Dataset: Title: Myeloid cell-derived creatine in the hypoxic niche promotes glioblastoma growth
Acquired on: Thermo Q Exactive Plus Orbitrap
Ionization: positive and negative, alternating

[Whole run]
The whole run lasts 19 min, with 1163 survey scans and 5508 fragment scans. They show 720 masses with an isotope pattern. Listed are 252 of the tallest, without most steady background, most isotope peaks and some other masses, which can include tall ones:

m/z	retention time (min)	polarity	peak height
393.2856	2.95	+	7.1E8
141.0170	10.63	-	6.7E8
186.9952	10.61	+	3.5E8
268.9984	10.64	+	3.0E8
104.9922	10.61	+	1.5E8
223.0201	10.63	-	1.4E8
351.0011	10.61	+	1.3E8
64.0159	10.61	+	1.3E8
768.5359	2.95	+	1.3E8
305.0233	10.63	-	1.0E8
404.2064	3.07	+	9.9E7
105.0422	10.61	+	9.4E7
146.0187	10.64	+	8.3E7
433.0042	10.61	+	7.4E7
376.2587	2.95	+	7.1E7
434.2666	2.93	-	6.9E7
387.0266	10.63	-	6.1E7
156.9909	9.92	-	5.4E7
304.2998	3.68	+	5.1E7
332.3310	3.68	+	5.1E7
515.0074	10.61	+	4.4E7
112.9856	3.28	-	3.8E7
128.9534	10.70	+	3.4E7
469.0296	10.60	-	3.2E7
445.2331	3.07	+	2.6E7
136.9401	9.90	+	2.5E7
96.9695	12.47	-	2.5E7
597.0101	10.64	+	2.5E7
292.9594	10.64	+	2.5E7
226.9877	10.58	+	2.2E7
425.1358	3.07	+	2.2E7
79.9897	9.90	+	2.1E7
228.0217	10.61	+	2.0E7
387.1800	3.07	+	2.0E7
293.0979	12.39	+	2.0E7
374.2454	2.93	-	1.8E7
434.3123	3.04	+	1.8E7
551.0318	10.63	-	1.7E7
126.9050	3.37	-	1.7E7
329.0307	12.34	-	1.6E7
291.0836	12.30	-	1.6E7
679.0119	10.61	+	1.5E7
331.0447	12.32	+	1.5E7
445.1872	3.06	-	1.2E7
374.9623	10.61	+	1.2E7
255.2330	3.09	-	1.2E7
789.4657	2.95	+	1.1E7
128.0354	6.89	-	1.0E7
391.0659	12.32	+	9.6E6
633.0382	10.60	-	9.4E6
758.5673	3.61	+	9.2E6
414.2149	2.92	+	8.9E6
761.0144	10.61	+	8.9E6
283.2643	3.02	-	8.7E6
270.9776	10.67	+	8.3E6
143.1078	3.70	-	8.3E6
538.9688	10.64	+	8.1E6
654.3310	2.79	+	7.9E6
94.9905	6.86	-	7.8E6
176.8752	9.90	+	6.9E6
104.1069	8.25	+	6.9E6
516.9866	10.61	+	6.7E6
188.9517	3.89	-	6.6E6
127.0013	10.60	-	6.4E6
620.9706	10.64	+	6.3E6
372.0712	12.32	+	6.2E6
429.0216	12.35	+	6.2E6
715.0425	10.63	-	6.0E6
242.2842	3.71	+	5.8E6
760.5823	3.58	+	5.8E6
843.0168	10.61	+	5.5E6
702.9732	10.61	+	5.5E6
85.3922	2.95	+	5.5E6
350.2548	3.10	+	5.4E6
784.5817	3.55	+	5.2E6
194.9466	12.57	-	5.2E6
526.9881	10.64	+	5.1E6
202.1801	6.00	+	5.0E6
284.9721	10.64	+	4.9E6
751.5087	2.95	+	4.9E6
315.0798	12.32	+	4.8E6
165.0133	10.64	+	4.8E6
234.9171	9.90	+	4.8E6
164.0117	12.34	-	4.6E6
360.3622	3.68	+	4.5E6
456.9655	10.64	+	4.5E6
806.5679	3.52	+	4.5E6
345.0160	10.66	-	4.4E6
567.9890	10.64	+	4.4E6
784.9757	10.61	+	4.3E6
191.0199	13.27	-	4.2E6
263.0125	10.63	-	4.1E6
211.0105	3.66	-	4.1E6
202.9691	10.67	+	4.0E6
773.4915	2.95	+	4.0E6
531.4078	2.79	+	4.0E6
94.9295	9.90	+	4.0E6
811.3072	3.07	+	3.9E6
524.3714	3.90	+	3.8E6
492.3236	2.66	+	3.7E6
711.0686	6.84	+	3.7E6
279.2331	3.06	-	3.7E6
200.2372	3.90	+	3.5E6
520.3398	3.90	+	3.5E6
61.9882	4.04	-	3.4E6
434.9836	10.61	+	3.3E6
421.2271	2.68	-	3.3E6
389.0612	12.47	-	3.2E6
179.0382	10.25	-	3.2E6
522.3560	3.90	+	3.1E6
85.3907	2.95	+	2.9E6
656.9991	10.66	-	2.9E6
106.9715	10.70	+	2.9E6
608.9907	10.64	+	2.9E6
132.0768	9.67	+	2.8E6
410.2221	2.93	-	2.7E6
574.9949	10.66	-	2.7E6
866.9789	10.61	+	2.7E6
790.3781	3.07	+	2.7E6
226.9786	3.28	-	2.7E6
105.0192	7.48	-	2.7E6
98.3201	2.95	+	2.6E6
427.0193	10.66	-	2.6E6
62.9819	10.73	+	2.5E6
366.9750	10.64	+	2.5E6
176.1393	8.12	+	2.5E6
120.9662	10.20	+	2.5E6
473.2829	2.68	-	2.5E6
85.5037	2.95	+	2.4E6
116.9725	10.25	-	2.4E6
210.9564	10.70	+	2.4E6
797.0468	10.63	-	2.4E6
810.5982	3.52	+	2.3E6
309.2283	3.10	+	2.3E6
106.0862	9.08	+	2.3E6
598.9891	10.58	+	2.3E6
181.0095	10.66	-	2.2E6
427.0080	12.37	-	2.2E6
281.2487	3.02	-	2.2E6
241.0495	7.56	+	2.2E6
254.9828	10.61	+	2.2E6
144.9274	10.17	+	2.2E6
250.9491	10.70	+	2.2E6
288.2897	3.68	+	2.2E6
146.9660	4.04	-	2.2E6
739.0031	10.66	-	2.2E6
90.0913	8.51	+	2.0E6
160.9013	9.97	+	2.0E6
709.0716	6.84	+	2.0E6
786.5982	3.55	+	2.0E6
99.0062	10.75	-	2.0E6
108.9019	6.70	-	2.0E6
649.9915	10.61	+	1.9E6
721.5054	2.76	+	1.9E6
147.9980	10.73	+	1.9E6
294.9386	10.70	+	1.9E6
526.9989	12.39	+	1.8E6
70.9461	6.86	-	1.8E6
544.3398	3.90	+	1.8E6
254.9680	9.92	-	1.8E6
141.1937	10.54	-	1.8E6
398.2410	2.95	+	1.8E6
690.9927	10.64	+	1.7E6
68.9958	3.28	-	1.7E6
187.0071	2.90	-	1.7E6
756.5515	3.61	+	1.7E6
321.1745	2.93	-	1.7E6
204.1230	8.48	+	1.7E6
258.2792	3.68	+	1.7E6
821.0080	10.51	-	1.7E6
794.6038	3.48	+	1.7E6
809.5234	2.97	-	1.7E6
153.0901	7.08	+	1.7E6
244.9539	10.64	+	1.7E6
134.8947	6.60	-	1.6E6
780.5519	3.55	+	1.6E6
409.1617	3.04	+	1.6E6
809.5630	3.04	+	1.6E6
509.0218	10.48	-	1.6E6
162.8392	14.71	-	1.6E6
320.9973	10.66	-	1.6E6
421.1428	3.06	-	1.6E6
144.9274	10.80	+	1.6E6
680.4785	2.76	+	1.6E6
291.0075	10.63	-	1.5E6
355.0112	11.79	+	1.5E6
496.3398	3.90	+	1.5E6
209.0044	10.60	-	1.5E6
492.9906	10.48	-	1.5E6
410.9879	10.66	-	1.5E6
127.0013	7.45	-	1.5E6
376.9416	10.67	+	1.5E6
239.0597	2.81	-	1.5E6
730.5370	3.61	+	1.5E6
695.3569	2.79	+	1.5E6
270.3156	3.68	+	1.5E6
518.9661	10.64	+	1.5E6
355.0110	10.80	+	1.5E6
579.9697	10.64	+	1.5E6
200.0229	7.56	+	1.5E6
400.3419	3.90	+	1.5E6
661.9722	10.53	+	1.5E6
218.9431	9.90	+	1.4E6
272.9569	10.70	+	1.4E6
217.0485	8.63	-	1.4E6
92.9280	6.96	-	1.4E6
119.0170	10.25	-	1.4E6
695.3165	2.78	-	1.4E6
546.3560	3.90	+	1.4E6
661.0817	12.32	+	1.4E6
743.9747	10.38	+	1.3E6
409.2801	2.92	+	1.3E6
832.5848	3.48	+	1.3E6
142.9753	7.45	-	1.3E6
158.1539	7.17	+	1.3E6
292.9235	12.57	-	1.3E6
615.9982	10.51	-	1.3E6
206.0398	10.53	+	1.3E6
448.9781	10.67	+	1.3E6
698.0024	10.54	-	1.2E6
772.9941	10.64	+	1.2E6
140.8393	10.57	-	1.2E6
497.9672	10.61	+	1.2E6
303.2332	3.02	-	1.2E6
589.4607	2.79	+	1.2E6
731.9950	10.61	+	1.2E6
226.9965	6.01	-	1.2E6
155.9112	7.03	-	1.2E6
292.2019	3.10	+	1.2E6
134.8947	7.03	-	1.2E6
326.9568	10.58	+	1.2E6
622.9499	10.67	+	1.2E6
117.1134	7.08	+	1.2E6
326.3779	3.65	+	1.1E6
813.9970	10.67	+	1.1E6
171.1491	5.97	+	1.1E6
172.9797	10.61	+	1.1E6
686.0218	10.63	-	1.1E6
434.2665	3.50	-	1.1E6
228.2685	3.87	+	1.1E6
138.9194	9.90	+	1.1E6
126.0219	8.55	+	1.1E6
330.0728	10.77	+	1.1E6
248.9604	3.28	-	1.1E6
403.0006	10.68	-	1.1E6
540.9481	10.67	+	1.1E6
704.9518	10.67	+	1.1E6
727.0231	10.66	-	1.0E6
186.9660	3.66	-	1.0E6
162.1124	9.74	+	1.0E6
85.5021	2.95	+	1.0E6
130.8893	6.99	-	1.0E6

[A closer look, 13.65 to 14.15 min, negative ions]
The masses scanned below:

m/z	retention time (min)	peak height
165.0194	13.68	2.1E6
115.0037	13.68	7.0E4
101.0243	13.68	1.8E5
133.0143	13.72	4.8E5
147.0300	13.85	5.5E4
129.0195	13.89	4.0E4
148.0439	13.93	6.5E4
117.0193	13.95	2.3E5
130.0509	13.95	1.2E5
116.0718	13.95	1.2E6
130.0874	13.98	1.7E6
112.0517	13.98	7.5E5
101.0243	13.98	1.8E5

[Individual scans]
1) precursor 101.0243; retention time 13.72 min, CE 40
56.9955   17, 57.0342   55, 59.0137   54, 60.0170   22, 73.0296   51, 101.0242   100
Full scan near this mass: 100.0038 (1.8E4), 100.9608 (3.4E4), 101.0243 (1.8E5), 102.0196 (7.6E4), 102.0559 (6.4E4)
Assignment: Likely formula C4H6O3 ([M-H]-, ion C4H5O3-).
Candidates for C4H6O3 [M-H]-, with the chance of each:
  2-Oxobutyric acid, CCC(=O)C(=O)O 4%
  3-hydroxybut-2-enoic acid, CC(O)=CC(=O)O 4%
  Methylmalonic acid semialdehyde, CC(C=O)C(=O)O 4%
  something else 88%
Peaks:
  57.0342 C3H5O- (loss of CO2)
  59.0137 C2H3O2- (loss of C2H2O)
  73.0296 C3H5O2- (loss of CO)
  101.0242 C4H5O3- precursor

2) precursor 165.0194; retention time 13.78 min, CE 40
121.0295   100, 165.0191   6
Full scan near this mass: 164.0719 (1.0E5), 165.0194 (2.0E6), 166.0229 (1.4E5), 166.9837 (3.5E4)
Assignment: Likely formula C8H6O4 ([M-H]-, ion C8H5O4-).
Candidates for C8H6O4 [M-H]-, with the chance of each:
  Terephthalic acid, O=C(O)c1ccc(C(=O)O)cc1 41%
  something else 59%
Peaks:
  121.0295 C7H5O2- (loss of CO2)
  165.0191 C8H5O4- precursor

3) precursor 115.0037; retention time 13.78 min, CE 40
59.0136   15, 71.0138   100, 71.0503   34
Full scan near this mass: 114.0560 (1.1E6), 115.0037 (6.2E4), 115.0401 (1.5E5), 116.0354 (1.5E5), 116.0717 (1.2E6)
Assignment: The ion is C4H3O4-.
Peaks:
  59.0136 C2H3O2- (loss of C2O2)
  71.0138 C3H3O2- (loss of CO2)

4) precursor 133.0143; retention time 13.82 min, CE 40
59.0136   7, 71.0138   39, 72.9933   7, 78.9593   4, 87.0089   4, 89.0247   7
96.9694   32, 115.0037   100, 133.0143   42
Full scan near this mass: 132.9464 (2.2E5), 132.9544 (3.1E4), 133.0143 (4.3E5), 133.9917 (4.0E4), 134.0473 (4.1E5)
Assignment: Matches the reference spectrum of Malic acid. Formula C4H6O5, ion [M-H]-, structure C(=O)(O)C(O)CC(=O)O. (Hydroxy acids and derivatives).
Peaks:
  71.0138 C3H3O2- (loss of CH2O3)
  72.9933 C2HO3- (loss of C2H4O2)
  87.0089 C3H3O3- (loss of CH2O2)
  89.0247 C3H5O3- (loss of CO2)
  115.0037 C4H3O4- (loss of H2O)
  133.0143 C4H5O5- precursor

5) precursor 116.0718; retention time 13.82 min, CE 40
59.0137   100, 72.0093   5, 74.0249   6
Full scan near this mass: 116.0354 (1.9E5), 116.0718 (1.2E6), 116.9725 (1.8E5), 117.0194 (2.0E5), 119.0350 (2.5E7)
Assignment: The ion is C5H10NO2-.
Peaks:
  59.0137 C2H3O2- (loss of C3H7N)
  72.0093 C2H2NO2- (loss of C3H8)
  74.0249 C2H4NO2- (loss of C3H6)

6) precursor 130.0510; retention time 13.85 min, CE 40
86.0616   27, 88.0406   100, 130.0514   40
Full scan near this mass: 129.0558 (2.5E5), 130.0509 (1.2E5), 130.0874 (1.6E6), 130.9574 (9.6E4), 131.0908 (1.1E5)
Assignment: Likely formula C5H9NO3 ([M-H]-, ion C5H8NO3-). Class: Carboxylic acids and derivatives.
Candidates for C5H9NO3 [M-H]-, with the chance of each:
  N-acetylalanine, CC(=O)NC(C)C(=O)O 25%
  something else 75%
Peaks:
  86.0616 C4H8NO- (loss of CO2)
  88.0406 C3H6NO2- (loss of C2H2O)
  130.0514 C5H8NO3- precursor

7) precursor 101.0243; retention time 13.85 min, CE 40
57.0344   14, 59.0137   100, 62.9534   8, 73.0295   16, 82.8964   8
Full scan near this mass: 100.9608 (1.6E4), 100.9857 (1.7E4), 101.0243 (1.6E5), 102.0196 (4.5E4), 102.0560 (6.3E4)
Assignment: Likely formula C4H6O3 ([M-H]-, ion C4H5O3-).
Candidates for C4H6O3 [M-H]-, with the chance of each:
  Acetic anhydride, CC(=O)OC(C)=O 20%
  3,4-dihydroxybut-3-en-2-one, CC(=O)C(O)=CO 17%
  Methyl pyruvate, COC(=O)C(C)=O 4%
  something else 59%
Peaks:
  57.0344 C3H5O- (loss of CO2)
  59.0137 C2H3O2- (loss of C2H2O)
  73.0295 C3H5O2- (loss of CO)

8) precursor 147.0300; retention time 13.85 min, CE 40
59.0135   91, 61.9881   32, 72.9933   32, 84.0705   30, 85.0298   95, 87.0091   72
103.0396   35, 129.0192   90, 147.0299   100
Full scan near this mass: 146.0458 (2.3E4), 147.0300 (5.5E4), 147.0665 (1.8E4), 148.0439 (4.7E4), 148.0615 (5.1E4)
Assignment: The ion is C5H7O5-. Class: Fatty Acyls.
Peaks:
  59.0135 C2H3O2- (loss of C3H4O3)
  72.9933 C2HO3- (loss of C3H6O2)
  85.0298 C4H5O2- (loss of CH2O3)
  87.0091 C3H3O3- (loss of C2H4O2)
  103.0396 C4H7O3- (loss of CO2)
  129.0192 C5H5O4- (loss of H2O)
  147.0299 C5H7O5- precursor

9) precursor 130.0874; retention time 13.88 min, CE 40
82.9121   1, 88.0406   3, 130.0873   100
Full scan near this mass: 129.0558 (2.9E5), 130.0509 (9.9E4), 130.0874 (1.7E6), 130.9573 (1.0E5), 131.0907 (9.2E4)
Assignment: The ion is C6H12NO2-. This scan alone may not settle the call.
Peaks:
  88.0406 C3H6NO2- (loss of C3H6)
  130.0873 C6H12NO2- precursor

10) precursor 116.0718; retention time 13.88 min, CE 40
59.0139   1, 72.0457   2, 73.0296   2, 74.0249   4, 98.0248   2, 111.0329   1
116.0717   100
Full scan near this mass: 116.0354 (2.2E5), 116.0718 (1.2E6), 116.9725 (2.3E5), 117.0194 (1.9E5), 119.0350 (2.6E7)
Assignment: The ion is C5H10NO2-. Class: Carboxylic acids and derivatives.
Peaks:
  59.0139 C2H3O2- (loss of C3H7N)
  72.0457 C3H6NO- (loss of C2H4O)
  73.0296 C3H5O2- (loss of C2H5N)
  74.0249 C2H4NO2- (loss of C3H6)
  116.0717 C5H10NO2- precursor

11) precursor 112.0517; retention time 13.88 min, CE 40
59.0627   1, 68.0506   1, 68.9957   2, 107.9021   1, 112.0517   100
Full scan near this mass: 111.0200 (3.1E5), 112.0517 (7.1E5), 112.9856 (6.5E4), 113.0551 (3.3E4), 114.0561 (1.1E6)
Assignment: Best ion formula, uncertain: C4H6N3O-.

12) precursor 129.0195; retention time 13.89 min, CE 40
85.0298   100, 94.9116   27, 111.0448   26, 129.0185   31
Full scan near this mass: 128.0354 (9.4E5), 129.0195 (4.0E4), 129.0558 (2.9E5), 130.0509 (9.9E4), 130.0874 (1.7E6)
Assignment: Likely formula C5H6O4 ([M-H]-, ion C5H5O4-). The spectrum may be mixed.
Candidates for C5H6O4 [M-H]-, with the chance of each:
  Itaconic acid, C=C(CC(=O)O)C(=O)O 36%
  Citraconic acid, CC(=CC(=O)O)C(=O)O 5%
  something else 59%
Peaks:
  85.0298 C4H5O2- (loss of CO2)
  129.0185 C5H5O4- precursor

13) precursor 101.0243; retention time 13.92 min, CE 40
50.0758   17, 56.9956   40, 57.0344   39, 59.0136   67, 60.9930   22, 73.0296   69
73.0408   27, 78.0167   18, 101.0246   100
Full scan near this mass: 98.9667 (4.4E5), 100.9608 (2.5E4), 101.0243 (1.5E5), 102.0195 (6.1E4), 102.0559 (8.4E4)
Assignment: Likely formula C4H6O3 ([M-H]-, ion C4H5O3-).
Peaks:
  57.0344 C3H5O- (loss of CO2)
  59.0136 C2H3O2- (loss of C2H2O)
  60.9930 CHO3- (loss of C3H4)
  73.0296 C3H5O2- (loss of CO)
  101.0246 C4H5O3- precursor

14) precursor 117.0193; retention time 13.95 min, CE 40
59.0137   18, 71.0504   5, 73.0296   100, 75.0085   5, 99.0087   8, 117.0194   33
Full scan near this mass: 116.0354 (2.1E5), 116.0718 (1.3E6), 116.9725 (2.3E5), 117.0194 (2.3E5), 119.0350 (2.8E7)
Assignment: The ion is C4H5O4-.
Peaks:
  59.0137 C2H3O2- (loss of C2H2O2)
  73.0296 C3H5O2- (loss of CO2)
  75.0085 C2H3O3- (loss of C2H2O)
  99.0087 C4H3O3- (loss of H2O)
  117.0194 C4H5O4- precursor

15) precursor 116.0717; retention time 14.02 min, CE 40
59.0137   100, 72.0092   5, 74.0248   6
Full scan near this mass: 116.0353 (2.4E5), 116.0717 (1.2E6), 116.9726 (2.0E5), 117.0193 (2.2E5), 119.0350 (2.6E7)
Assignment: The ion is C5H10NO2-.
Peaks:
  59.0137 C2H3O2- (loss of C3H7N)
  72.0092 C2H2NO2- (loss of C3H8)
  74.0248 C2H4NO2- (loss of C3H6)

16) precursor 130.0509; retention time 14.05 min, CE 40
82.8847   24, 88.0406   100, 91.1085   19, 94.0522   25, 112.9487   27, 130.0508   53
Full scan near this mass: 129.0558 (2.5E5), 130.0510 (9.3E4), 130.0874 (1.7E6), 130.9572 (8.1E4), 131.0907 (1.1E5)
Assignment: Likely formula C5H9NO3 ([M-H]-, ion C5H8NO3-). Class: Carboxylic acids and derivatives.
Candidates for C5H9NO3 [M-H]-, with the chance of each:
  N-acetylalanine, CC(=O)NC(C)C(=O)O 41%
  2-(1-hydroxyethenylamino)propanoic acid, C=C(O)NC(C)C(=O)O 17%
  N-Acetyl-beta-alanine, CC(=O)NCCC(=O)O 15%
  something else 27%
Peaks:
  88.0406 C3H6NO2- (loss of C2H2O)
  130.0508 C5H8NO3- precursor

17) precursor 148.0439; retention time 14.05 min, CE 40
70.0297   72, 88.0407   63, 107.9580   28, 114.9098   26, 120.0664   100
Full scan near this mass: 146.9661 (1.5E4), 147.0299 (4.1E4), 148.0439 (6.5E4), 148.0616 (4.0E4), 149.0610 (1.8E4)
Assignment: The ion is C5H10NO2S-. This scan alone may not settle the call.

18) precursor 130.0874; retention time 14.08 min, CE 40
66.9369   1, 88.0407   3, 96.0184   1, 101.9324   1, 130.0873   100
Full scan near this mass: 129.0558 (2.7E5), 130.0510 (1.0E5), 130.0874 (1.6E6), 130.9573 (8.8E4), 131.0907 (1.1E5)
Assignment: The ion is C6H12NO2-.
Peaks:
  88.0407 C3H6NO2- (loss of C3H6)
  130.0873 C6H12NO2- precursor

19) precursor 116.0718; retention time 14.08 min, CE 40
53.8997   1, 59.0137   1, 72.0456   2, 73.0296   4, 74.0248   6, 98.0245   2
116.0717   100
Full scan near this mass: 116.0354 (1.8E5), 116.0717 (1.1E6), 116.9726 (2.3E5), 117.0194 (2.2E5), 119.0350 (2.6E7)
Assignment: The ion is C5H10NO2-. Class: Carboxylic acids and derivatives.
Peaks:
  59.0137 C2H3O2- (loss of C3H7N)
  72.0456 C3H6NO- (loss of C2H4O)
  73.0296 C3H5O2- (loss of C2H5N)
  74.0248 C2H4NO2- (loss of C3H6)
  116.0717 C5H10NO2- precursor

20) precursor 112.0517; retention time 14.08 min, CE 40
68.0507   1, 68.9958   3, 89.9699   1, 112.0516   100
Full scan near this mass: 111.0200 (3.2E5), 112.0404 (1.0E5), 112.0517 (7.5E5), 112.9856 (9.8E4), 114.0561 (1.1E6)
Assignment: Best ion formula, uncertain: C4H6N3O-.

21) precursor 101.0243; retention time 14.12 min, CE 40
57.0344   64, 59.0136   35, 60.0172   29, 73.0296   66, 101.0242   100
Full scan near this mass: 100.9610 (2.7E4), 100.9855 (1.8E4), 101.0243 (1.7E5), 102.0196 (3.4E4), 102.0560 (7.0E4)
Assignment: Likely formula C4H6O3 ([M-H]-, ion C4H5O3-).
Candidates for C4H6O3 [M-H]-, with the chance of each:
  2-Oxobutyric acid, CCC(=O)C(=O)O 4%
  3-hydroxybut-2-enoic acid, CC(O)=CC(=O)O 4%
  Methylmalonic acid semialdehyde, CC(C=O)C(=O)O 4%
  something else 88%
Peaks:
  57.0344 C3H5O- (loss of CO2)
  59.0136 C2H3O2- (loss of C2H2O)
  73.0296 C3H5O2- (loss of CO)
  101.0242 C4H5O3- precursor

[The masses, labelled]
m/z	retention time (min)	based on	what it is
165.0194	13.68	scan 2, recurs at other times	probably C8H6O4 [M-H]- (perhaps background, or a peak's tail)
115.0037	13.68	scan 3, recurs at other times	C4H3O4- (perhaps background, or a peak's tail)
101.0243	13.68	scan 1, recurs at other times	probably C4H6O3 [M-H]- (perhaps background, or a peak's tail)
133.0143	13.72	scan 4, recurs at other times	putatively Malic acid, C4H6O5 [M-H]- (perhaps background, or a peak's tail)
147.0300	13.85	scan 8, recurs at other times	C5H7O5- (perhaps background, or a peak's tail)
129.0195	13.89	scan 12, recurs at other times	probably C5H6O4 [M-H]- (the spectrum may be mixed) (perhaps background, or a peak's tail)
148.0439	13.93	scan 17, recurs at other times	probably C5H10NO2S- (perhaps background, or a peak's tail)
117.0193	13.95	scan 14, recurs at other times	C4H5O4- (perhaps background, or a peak's tail)
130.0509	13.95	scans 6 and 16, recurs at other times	probably C5H9NO3 [M-H]- (perhaps background, or a peak's tail)
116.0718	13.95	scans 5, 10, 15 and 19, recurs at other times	C5H10NO2- (perhaps background, or a peak's tail)
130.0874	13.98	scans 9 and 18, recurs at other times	probably C6H12NO2- (perhaps background, or a peak's tail)
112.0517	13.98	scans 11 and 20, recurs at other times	tentatively C4H6N3O- (perhaps background, or a peak's tail)
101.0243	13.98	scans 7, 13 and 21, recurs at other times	probably C4H6O3 [M-H]- (perhaps background, or a peak's tail)